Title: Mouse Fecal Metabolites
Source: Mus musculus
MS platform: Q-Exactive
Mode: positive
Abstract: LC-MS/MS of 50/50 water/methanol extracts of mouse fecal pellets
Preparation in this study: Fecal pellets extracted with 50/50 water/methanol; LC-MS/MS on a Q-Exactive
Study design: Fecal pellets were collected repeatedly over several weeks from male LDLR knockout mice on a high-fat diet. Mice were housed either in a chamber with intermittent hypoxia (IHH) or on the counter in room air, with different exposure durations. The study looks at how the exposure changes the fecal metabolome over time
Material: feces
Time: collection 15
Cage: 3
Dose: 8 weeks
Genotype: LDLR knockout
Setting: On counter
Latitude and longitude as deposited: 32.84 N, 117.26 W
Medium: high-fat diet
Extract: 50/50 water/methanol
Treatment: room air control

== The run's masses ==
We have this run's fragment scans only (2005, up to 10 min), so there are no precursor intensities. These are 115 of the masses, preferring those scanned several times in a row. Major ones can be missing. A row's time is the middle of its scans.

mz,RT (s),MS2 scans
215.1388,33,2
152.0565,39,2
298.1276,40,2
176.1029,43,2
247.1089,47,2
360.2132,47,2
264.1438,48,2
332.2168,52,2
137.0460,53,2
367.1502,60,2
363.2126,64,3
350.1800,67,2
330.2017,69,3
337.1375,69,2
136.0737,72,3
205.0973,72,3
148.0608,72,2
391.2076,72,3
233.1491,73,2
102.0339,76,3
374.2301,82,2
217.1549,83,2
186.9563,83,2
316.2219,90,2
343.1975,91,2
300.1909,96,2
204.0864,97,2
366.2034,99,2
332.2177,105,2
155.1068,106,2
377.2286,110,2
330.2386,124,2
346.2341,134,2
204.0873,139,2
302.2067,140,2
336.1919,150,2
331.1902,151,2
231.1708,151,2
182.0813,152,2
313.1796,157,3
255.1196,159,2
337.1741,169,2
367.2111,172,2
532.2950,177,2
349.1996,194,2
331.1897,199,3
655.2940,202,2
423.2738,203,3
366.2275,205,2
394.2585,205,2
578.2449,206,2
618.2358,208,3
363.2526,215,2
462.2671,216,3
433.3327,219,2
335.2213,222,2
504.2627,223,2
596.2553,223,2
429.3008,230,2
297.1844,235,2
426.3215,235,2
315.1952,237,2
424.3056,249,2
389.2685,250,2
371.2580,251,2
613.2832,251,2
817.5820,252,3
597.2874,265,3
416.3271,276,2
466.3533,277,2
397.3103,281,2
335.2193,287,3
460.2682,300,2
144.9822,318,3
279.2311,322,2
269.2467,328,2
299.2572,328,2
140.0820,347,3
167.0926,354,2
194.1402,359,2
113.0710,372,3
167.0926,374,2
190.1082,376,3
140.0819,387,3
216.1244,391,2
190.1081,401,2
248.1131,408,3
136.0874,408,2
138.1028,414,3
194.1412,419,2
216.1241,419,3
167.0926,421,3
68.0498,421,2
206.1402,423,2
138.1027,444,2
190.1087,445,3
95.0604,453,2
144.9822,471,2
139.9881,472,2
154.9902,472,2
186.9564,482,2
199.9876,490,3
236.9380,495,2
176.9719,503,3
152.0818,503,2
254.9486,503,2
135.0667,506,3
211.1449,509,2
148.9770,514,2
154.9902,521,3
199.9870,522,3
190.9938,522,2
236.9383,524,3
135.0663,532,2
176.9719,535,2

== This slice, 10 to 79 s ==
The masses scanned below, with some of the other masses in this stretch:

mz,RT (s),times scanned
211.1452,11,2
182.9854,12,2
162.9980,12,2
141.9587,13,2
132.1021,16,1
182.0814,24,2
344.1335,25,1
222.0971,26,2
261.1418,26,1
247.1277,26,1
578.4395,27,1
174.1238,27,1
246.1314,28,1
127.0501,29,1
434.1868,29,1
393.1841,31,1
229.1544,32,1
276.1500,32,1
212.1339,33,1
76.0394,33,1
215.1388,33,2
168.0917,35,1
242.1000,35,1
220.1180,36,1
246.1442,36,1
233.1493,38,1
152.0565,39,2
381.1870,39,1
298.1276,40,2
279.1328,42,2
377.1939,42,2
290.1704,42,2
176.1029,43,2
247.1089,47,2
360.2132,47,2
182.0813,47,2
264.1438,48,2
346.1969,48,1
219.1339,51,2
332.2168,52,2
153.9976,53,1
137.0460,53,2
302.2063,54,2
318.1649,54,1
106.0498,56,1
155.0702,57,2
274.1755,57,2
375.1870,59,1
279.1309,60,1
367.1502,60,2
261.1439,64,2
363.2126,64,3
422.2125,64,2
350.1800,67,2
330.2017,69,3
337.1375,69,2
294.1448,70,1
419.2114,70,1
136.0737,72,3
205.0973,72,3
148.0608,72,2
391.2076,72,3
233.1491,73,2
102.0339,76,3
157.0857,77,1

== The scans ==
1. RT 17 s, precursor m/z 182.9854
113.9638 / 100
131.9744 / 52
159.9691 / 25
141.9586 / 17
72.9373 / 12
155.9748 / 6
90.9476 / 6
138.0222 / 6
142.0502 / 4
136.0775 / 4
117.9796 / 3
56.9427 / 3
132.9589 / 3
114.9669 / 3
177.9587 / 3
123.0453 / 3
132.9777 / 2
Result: Reads as inorganic or metal-containing ion.

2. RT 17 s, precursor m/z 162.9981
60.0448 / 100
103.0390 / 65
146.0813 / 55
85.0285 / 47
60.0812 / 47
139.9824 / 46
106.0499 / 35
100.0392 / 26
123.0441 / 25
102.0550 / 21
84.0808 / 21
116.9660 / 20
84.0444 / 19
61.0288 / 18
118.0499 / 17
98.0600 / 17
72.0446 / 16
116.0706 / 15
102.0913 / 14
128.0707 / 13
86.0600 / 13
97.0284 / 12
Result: Reads as inorganic or metal-containing ion. A better scan would help confirm this.

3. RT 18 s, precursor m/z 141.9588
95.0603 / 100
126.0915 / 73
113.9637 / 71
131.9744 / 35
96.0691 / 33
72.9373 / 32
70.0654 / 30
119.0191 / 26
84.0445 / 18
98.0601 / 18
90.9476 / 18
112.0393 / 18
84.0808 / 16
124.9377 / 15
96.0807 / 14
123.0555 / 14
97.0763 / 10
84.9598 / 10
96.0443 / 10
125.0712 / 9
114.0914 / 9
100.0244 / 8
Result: Likely iron adduct ion: FeC3H4NO2+. A better scan would help confirm this.

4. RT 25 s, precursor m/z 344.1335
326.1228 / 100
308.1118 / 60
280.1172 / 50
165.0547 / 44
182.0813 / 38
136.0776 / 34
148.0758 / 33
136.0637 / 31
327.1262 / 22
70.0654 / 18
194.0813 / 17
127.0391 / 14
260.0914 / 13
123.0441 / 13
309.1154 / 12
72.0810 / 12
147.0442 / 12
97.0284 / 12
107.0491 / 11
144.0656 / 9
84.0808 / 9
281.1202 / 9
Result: [M+H]+ of C15H21NO8; probably N-Fructosyl tyrosine, O=C(O)C(Cc1ccc(O)cc1)NCC1(O)OC(CO)C(O)C1O or a near isomer.
Peaks:
  m/z 70.0654 C4H8N+
  m/z 72.0810 C4H10N+
  m/z 84.0808 C5H10N+
  m/z 97.0284 C5H5O2+
  m/z 107.0491 C7H7O+
  m/z 123.0441 C7H7O2+
  m/z 127.0391 C6H7O3+
  m/z 144.0656 C6H10NO3+
  m/z 147.0442 C9H7O2+
  m/z 148.0758 C9H10NO+
  m/z 165.0547 C9H9O3+
  m/z 182.0813 C9H12NO3+
  m/z 194.0813 C10H12NO3+
  m/z 260.0914 C14H14NO4+
  m/z 280.1172 C14H18NO5+ (CH2O2 + H2O lost)
  m/z 308.1118 C15H18NO6+ (2 H2O lost)
  m/z 326.1228 C15H20NO7+ (H2O lost)
Possible structures for C15H21NO8 [M+H]+ (probability):
  N-Fructosyl tyrosine, O=C(O)C(Cc1ccc(O)cc1)NCC1(O)OC(CO)C(O)C1O (27%)
  N-(1-deoxy-fructopyranos-1-yl)-tyrosine betaine, O=C(O)C(Cc1ccc(O)cc1)NCC1(O)OCC(O)C(O)C1O (15%)
  O=C(O)C(Cc1ccc(O)cc1)NCC(=O)C(O)C(O)C(O)CO (3%)
  none of these (55%)

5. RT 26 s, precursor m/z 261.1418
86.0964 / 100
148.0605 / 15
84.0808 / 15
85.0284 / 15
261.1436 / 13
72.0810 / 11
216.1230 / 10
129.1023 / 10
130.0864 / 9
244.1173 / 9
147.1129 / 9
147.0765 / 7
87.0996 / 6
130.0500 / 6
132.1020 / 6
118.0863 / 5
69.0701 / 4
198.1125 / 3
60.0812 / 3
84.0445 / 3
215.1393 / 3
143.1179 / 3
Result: C11H21N2O5+; most likely C11H20N2O5 as [M+H]+. No structure assigned.
Peaks:
  m/z 72.0810 C4H10N+
  m/z 84.0808 C5H10N+
  m/z 85.0284 C4H5O2+
  m/z 86.0964 C5H12N+
  m/z 118.0863 C5H12NO2+
  m/z 129.1023 C6H13N2O+
  m/z 130.0500 C5H8NO3+
  m/z 130.0864 C6H12NO2+
  m/z 132.1020 C6H14NO2+
  m/z 147.0765 C5H11N2O3+
  m/z 147.1129 C6H15N2O2+
  m/z 148.0605 C5H10NO4+
  m/z 216.1230 C10H18NO4+ (CH3NO lost)
  m/z 244.1173 C11H18NO5+ (NH3 lost)
  m/z 261.1436 C11H21N2O5+ (precursor)
Possible structures for C11H20N2O5 [M+H]+ (probability):
  Isoleucylglutamate, CCC(C)C(N)C(=O)NC(CCC(=O)O)C(=O)O (16%)
  Leu-Glu, CC(C)CC(N)C(=O)NC(CCC(=O)O)C(=O)O (8%)
  none of these (76%)

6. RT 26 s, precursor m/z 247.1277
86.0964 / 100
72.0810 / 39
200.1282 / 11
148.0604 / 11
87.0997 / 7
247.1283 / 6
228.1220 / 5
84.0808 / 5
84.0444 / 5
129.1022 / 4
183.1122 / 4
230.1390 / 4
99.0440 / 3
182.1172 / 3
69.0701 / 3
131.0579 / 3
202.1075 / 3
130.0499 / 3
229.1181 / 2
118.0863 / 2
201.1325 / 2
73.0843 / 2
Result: [M+H]+ of C10H18N2O5; a weak lead is aspartylleucine, CC(C)CC(NC(=O)C(N)CC(=O)O)C(=O)O or something close to it. Likely class: Carboxylic acids and derivatives.
Peaks:
  m/z 72.0810 C4H10N+
  m/z 84.0444 C4H6NO+
  m/z 84.0808 C5H10N+
  m/z 86.0964 C5H12N+
  m/z 129.1022 C6H13N2O+
  m/z 148.0604 C5H10NO4+ (C5H9NO lost)
  m/z 247.1283 C10H19N2O5+ (precursor)

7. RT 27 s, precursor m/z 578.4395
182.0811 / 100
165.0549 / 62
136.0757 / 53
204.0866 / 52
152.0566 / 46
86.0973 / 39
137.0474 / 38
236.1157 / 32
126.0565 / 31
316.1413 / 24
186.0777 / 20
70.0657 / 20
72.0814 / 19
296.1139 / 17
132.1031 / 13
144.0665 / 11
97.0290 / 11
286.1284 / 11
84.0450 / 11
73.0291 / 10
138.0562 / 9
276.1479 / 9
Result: Small ions: 97.0290 C5H5O2+, 86.0973 C5H12N+, 84.0450 C4H6NO+, 73.0291 C3H5O2+, 72.0814 C4H10N+, 70.0657 C4H8N+. Commonly read as 86.0973 (leucine or isoleucine immonium), 70.0657 (proline immonium), though other structures fit.

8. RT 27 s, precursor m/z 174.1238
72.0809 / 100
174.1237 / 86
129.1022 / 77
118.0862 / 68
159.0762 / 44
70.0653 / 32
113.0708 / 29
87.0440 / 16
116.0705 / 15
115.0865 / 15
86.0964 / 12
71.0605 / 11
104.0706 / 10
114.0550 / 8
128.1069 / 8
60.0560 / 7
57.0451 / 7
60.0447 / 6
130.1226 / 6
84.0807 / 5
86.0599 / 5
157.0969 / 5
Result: C7H16N3O2+; most likely C7H15N3O2 as [M+H]+. No structure assigned.
Peaks:
  m/z 57.0451 C2H5N2+
  m/z 60.0447 C2H6NO+
  m/z 70.0653 C4H8N+
  m/z 71.0605 C3H7N2+
  m/z 72.0809 C4H10N+
  m/z 84.0807 C5H10N+ (C2H6N2O2 lost)
  m/z 86.0599 C4H8NO+ (C3H8N2O lost)
  m/z 86.0964 C5H12N+ (C2H4N2O2 lost)
  m/z 87.0440 C4H7O2+ (C3H9N3 lost)
  m/z 104.0706 C4H10NO2+ (C3H6N2 lost)
  m/z 113.0708 C5H9N2O+ (C2H7NO lost)
  m/z 114.0550 C5H8NO2+ (C2H8N2 lost)
  m/z 115.0865 C5H11N2O+ (C2H5NO lost)
  m/z 116.0705 C5H10NO2+ (C2H6N2 lost)
  m/z 118.0862 C5H12NO2+ (C2H4N2 lost)
  m/z 129.1022 C6H13N2O+ (CH3NO lost)
  m/z 157.0969 C7H13N2O2+ (NH3 lost)
  m/z 174.1237 C7H16N3O2+ (precursor)
Possible structures for C7H15N3O2 [M+H]+ (probability):
  CN=C(N)NC(C(=O)O)C(C)C (in silico) (5%)
  CN=C(NC)NCCCC(=O)O (in silico) (4%)
  NIO, CC(=N)NCCCC(N)C(=O)O (4%)
  none of these (87%)

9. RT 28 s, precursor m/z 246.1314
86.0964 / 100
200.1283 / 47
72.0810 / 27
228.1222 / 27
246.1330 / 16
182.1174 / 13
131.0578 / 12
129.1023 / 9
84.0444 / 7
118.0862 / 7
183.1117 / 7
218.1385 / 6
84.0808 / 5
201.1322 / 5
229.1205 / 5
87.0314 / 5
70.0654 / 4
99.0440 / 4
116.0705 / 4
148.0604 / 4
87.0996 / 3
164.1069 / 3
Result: C11H20NO5+; most likely C11H19NO5 as [M+H]+. No structure assigned. Likely class: Carboxylic acids and derivatives.
Peaks:
  m/z 70.0654 C4H8N+
  m/z 72.0810 C4H10N+
  m/z 84.0444 C4H6NO+
  m/z 84.0808 C5H10N+
  m/z 86.0964 C5H12N+
  m/z 99.0440 C5H7O2+
  m/z 116.0705 C5H10NO2+
  m/z 118.0862 C5H12NO2+
  m/z 148.0604 C5H10NO4+ (C6H10O lost)
  m/z 182.1174 C10H16NO2+ (CH2O2 + H2O lost)
  m/z 200.1283 C10H18NO3+ (CH2O2 lost)
  m/z 218.1385 C10H20NO4+ (CO lost)
  m/z 228.1222 C11H18NO4+ (H2O lost)
  m/z 246.1330 C11H20NO5+ (precursor)

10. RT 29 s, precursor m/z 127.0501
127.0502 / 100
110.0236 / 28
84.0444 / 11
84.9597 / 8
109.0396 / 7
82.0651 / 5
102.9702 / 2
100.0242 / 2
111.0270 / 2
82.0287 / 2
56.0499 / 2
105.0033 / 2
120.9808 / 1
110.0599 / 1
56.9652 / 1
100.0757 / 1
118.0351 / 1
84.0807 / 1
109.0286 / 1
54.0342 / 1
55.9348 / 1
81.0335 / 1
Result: [M+H]+ of C5H6N2O2, probably Thymine, Cc1cnc(O)nc1O.
Peaks:
  m/z 56.0499 C3H6N+ (C2HNO2 lost)
  m/z 82.0287 C4H4NO+ (CH3NO lost)
  m/z 84.0444 C4H6NO+ (HNCO lost)
  m/z 109.0396 C5H5N2O+ (H2O lost)
  m/z 110.0236 C5H4NO2+ (NH3 lost)
  m/z 127.0502 C5H7N2O2+ (precursor)
Possible structures for C5H6N2O2 [M+H]+ (probability):
  Thymine, Cc1cnc(O)nc1O (86%)
  none of these (14%)

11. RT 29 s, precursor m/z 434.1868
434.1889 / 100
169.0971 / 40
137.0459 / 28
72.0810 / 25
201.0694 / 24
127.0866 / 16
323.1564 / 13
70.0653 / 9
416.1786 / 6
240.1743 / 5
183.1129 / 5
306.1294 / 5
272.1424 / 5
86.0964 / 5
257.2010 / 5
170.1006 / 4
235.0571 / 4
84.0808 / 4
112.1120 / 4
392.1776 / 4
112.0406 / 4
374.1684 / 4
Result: C17H32N5O4S2+; most likely C17H31N5O4S2 as [M+H]+. No structure assigned. Likely class: Carboxylic acids and derivatives.
Peaks:
  m/z 70.0653 C4H8N+
  m/z 72.0810 C4H10N+
  m/z 84.0808 C5H10N+
  m/z 86.0964 C5H12N+
  m/z 112.1120 C7H14N+
  m/z 127.0866 C6H11N2O+
  m/z 169.0971 C8H13N2O2+
  m/z 183.1129 C9H15N2O2+
  m/z 272.1424 C12H22N3O2S+
  m/z 306.1294 C12H24N3O2S2+
  m/z 323.1564 C12H27N4O2S2+
  m/z 374.1684 C15H28N5O2S2+ (C2H4O2 lost)
  m/z 392.1776 C15H30N5O3S2+ (C2H2O lost)
  m/z 416.1786 C17H30N5O3S2+ (H2O lost)
  m/z 434.1889 C17H32N5O4S2+ (precursor)

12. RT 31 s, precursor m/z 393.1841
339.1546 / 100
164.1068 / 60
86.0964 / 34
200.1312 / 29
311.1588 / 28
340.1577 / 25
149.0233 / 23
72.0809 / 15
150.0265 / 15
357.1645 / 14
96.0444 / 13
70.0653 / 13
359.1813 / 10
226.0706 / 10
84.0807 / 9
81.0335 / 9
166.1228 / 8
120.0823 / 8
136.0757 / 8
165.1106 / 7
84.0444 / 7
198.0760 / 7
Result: C16H29N2O9+; most likely C16H28N2O9 as [M+H]+. No structure assigned.
Peaks:
  m/z 70.0653 C4H8N+
  m/z 72.0809 C4H10N+
  m/z 81.0335 C5H5O+
  m/z 84.0444 C4H6NO+
  m/z 84.0807 C5H10N+
  m/z 86.0964 C5H12N+
  m/z 96.0444 C5H6NO+
  m/z 136.0757 C8H10NO+
  m/z 149.0233 C8H5O3+
  m/z 164.1068 C10H14NO+
  m/z 166.1228 C10H16NO+
  m/z 198.0760 C9H12NO4+
  m/z 200.1312 C13H16N2+•
  m/z 311.1588 C15H23N2O5+
  m/z 339.1546 C16H23N2O6+ (3 H2O lost)
  m/z 357.1645 C16H25N2O7+ (2 H2O lost)

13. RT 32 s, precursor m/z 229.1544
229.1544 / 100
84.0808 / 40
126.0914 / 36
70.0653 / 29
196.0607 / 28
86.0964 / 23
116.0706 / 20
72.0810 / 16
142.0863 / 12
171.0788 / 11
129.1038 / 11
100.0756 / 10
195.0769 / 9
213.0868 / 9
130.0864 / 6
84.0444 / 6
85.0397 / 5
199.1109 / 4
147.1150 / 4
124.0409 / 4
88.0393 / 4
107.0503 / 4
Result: C11H21N2O3+; most likely C11H20N2O3 as [M+H]+. No structure assigned. Likely class: Carboxylic acids and derivatives.
Peaks:
  m/z 70.0653 C4H8N+
  m/z 72.0810 C4H10N+
  m/z 84.0444 C4H6NO+
  m/z 84.0808 C5H10N+
  m/z 85.0397 C3H5N2O+
  m/z 86.0964 C5H12N+
  m/z 88.0393 C3H6NO2+
  m/z 100.0756 C5H10NO+
  m/z 116.0706 C5H10NO2+
  m/z 126.0914 C7H12NO+
  m/z 130.0864 C6H12NO2+ (C5H9NO lost)
  m/z 142.0863 C7H12NO2+ (C4H9NO lost)
  m/z 229.1544 C11H21N2O3+ (precursor)

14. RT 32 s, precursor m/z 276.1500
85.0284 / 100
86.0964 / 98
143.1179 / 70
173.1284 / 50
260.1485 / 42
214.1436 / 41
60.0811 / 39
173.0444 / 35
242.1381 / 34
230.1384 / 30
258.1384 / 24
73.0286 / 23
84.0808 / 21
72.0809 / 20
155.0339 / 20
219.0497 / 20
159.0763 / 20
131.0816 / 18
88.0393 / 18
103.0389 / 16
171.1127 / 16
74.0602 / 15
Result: Losses from the precursor: H2O to 258.1384. Small ions: 86.0964 C5H12N+, 84.0808 C5H10N+, 74.0602 C3H8NO+, 73.0286 C3H5O2+, 72.0809 C4H10N+, 60.0811 C3H10N+. Commonly read as 86.0964 (leucine or isoleucine immonium), 84.0808 (lysine or pipecolate immonium), though other structures fit.

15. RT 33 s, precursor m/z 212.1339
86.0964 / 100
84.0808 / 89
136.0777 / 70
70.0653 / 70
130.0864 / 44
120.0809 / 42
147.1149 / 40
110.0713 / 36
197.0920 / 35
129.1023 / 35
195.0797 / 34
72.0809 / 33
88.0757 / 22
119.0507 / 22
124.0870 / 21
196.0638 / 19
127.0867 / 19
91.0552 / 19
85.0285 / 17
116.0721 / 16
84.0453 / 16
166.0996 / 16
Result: Unknown.

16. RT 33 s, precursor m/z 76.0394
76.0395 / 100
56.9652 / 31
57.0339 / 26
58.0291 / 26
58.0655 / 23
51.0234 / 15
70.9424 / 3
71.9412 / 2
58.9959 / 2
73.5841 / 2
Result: Ion formula C2H6NO2+; adduct and structure open. May be an in-source fragment.

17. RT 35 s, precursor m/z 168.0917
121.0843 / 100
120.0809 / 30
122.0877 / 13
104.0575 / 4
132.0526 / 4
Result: Best ion formula, uncertain: C9H12NO2+. The selected precursor is its M+2 isotope peak.

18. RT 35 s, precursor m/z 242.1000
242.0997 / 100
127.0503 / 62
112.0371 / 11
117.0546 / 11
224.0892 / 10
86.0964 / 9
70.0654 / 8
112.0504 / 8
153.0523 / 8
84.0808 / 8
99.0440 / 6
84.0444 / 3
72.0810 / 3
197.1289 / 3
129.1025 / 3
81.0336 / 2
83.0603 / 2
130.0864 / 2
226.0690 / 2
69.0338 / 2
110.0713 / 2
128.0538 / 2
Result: Ion formula C9H17NNaO5+; adduct and structure open.
Peaks:
  m/z 70.0654 C4H8N+
  m/z 72.0810 C4H10N+
  m/z 84.0444 C4H6NO+
  m/z 84.0808 C5H10N+
  m/z 86.0964 C5H12N+
  m/z 99.0440 C5H7O2+
  m/z 112.0371 C3H7NNaO2+
  m/z 117.0546 C5H9O3+
  m/z 153.0523 C6H10NaO3+ (C3H7NO2 lost)
  m/z 224.0892 C9H15NNaO4+ (H2O lost)
  m/z 242.0997 C9H17NNaO5+ (precursor)

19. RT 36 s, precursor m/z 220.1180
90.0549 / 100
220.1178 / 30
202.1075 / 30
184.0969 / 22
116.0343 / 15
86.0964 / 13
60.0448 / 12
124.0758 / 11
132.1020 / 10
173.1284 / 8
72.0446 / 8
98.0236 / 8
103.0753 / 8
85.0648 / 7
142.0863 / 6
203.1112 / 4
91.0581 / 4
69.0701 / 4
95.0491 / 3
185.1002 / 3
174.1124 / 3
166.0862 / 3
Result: Level 2: pantothenic acid | C9H17NO5 | [M+H]+ | CC(C)(CO)C(O)C(=O)NCCC(=O)O.
Peaks:
  m/z 69.0701 C5H9+
  m/z 72.0446 C3H6NO+
  m/z 85.0648 C5H9O+
  m/z 86.0964 C5H12N+
  m/z 90.0549 C3H8NO2+
  m/z 95.0491 C6H7O+
  m/z 98.0236 C4H4NO2+
  m/z 103.0753 C5H11O2+ (*C(O)C(C)(C)CO)
  m/z 116.0343 C4H6NO3+ (*C(=O)NCCC(=O)O)
  m/z 124.0758 C7H10NO+
  m/z 142.0863 C7H12NO2+ (C2H6O3 lost)
  m/z 166.0862 C9H12NO2+ (3 H2O lost)
  m/z 174.1124 C8H16NO3+ (CH2O2 lost)
  m/z 184.0969 C9H14NO3+ (2 H2O lost)
  m/z 202.1075 C9H16NO4+ (H2O lost)
  m/z 220.1178 C9H18NO5+ (precursor)

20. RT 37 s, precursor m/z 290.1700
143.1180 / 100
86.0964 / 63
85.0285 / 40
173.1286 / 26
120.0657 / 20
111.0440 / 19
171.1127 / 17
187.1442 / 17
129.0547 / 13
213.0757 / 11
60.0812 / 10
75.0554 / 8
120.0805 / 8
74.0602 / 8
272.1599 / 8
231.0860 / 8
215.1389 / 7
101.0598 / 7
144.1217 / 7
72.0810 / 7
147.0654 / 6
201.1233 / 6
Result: C12H24N3O5+; most likely C12H23N3O5 as [M+H]+. No structure assigned. A better scan would help confirm this.
Peaks:
  m/z 60.0812 C3H10N+
  m/z 72.0810 C4H10N+
  m/z 74.0602 C3H8NO+
  m/z 75.0554 C2H7N2O+
  m/z 85.0285 C4H5O2+
  m/z 86.0964 C5H12N+
  m/z 101.0598 C5H9O2+
  m/z 111.0440 C6H7O2+
  m/z 120.0657 C4H10NO3+
  m/z 120.0805 C8H10N+
  m/z 129.0547 C6H9O3+
  m/z 143.1180 C7H15N2O+
  m/z 147.0654 C6H11O4+
  m/z 171.1127 C8H15N2O2+
  m/z 173.1286 C8H17N2O2+
  m/z 187.1442 C9H19N2O2+
  m/z 201.1233 C9H17N2O3+ (C3H7NO2 lost)
  m/z 215.1389 C10H19N2O3+ (C2H5NO2 lost)
  m/z 272.1599 C12H22N3O4+ (H2O lost)
Possible structures for C12H23N3O5 [M+H]+ (probability):
  Leu-Ser-Ala, CC(C)CC(N)C(=O)NC(CO)C(=O)NC(C)C(=O)O (8%)
  Ser-Leu-Ala, CC(C)CC(NC(=O)C(N)CO)C(=O)NC(C)C(=O)O (7%)
  Gly-Leu-Thr, CC(C)CC(NC(=O)CN)C(=O)NC(C(=O)O)C(C)O (5%)
  none of these (80%)

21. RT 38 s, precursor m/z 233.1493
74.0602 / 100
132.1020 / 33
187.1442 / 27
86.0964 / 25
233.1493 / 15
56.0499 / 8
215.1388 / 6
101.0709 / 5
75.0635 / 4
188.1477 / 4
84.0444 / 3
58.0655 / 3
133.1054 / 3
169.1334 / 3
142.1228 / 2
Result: C10H21N2O4+; most likely C10H20N2O4 as [M+H]+. No structure assigned.
Peaks:
  m/z 56.0499 C3H6N+
  m/z 74.0602 C3H8NO+
  m/z 86.0964 C5H12N+
  m/z 101.0709 C4H9N2O+
  m/z 132.1020 C6H14NO2+
  m/z 187.1442 C9H19N2O2+ (CH2O2 lost)
  m/z 215.1388 C10H19N2O3+ (H2O lost)
  m/z 233.1493 C10H21N2O4+ (precursor)

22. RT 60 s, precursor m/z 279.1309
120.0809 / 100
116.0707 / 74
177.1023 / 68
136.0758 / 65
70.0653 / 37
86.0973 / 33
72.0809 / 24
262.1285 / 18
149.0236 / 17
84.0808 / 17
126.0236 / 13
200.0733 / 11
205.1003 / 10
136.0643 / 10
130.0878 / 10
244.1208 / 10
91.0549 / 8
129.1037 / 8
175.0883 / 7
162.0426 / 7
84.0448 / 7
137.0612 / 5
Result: Ion formula C12H20N2NaO4+; adduct and structure open. Another ion of the same compound would help confirm this.
Peaks:
  m/z 70.0653 C4H8N+
  m/z 72.0809 C4H10N+
  m/z 84.0448 C4H6NO+
  m/z 84.0808 C5H10N+
  m/z 86.0973 C5H12N+
  m/z 91.0549 C7H7+
  m/z 116.0707 C5H10NO2+
  m/z 120.0809 C8H10N+
  m/z 136.0758 C8H10NO+
  m/z 149.0236 C8H5O3+
  m/z 177.1023 C10H13N2O+
  m/z 262.1285 C12H19N2NaO3+•

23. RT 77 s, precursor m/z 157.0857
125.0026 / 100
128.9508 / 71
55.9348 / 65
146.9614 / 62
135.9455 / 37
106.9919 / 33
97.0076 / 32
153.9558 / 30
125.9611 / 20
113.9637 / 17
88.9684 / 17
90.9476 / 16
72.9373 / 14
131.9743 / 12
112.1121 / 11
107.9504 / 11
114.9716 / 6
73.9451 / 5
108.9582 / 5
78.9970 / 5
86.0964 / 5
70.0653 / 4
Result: Best ion formula, uncertain: C8H13O3+. Another ion of the same compound would help confirm this. Some main peaks are unassigned, so the spectrum may be mixed.

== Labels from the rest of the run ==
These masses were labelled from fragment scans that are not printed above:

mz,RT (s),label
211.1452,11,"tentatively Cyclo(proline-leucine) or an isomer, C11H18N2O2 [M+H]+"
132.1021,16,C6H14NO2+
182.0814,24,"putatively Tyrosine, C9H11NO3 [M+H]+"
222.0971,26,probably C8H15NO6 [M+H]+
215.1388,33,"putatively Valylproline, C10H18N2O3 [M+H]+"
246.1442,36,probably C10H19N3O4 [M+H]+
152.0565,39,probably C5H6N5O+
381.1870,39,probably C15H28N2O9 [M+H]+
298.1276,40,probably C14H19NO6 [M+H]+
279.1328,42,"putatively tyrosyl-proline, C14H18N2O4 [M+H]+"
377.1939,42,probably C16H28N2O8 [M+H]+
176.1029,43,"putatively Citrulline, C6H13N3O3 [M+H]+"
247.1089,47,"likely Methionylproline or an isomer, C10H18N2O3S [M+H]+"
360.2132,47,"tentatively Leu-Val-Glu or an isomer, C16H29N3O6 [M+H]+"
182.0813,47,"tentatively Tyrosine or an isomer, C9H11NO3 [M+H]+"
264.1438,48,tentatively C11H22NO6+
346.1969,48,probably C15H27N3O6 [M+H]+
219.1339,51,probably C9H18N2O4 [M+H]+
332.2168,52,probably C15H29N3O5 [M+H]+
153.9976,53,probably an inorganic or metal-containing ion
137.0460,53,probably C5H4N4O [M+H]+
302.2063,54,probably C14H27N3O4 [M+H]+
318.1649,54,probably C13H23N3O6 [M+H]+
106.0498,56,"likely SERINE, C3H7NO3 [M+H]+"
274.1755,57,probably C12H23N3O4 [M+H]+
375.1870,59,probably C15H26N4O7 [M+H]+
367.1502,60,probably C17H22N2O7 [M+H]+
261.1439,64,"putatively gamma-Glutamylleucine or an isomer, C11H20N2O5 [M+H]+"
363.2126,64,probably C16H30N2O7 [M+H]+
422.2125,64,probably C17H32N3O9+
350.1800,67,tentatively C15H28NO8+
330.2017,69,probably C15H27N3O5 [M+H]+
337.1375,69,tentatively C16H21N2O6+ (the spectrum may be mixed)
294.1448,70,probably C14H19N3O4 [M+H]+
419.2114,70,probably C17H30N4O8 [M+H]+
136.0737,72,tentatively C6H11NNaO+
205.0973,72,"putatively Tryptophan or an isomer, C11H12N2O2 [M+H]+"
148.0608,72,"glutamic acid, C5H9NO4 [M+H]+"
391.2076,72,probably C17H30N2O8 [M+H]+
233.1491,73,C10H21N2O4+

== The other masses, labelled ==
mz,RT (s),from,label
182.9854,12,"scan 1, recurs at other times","probably an inorganic or metal-containing ion (perhaps background, or a peak's tail)"
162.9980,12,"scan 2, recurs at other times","probably an inorganic or metal-containing ion (perhaps background, or a peak's tail)"
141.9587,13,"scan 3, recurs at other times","probably an iron adduct ion (perhaps background, or a peak's tail)"
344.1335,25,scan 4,"likely N-Fructosyl tyrosine or an isomer, C15H21NO8 [M+H]+"
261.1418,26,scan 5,probably C11H20N2O5 [M+H]+
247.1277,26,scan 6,"tentatively aspartylleucine or an isomer, C10H18N2O5 [M+H]+"
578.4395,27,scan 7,no label
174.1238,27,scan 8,probably C7H15N3O2 [M+H]+
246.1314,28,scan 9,probably C11H19NO5 [M+H]+
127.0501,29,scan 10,"likely Thymine, C5H6N2O2 [M+H]+"
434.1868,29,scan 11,probably C17H31N5O4S2 [M+H]+
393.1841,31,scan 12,probably C16H28N2O9 [M+H]+
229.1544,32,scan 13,probably C11H20N2O3 [M+H]+
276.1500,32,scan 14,no label
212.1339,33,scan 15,no label
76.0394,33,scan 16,probably C2H6NO2+
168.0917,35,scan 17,perhaps an isotope peak of C9H12NO2+
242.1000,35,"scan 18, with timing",probably [M+Na]+ of the molecule that gives 220.1180 (putatively pantothenic acid)
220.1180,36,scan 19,"putatively pantothenic acid, C9H17NO5 [M+H]+"
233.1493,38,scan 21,probably C10H20N2O4 [M+H]+
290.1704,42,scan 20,probably C12H23N3O5 [M+H]+
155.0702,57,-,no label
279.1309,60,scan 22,probably C12H20N2NaO4+
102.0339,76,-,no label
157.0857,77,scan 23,tentatively C8H13O3+ (the spectrum may be mixed)

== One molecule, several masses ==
- At 36 s, 2 masses probably come from one molecule, putatively pantothenic acid (C9H17NO5): 220.1180 [M+H]+ and 242.1000 [M+Na]+.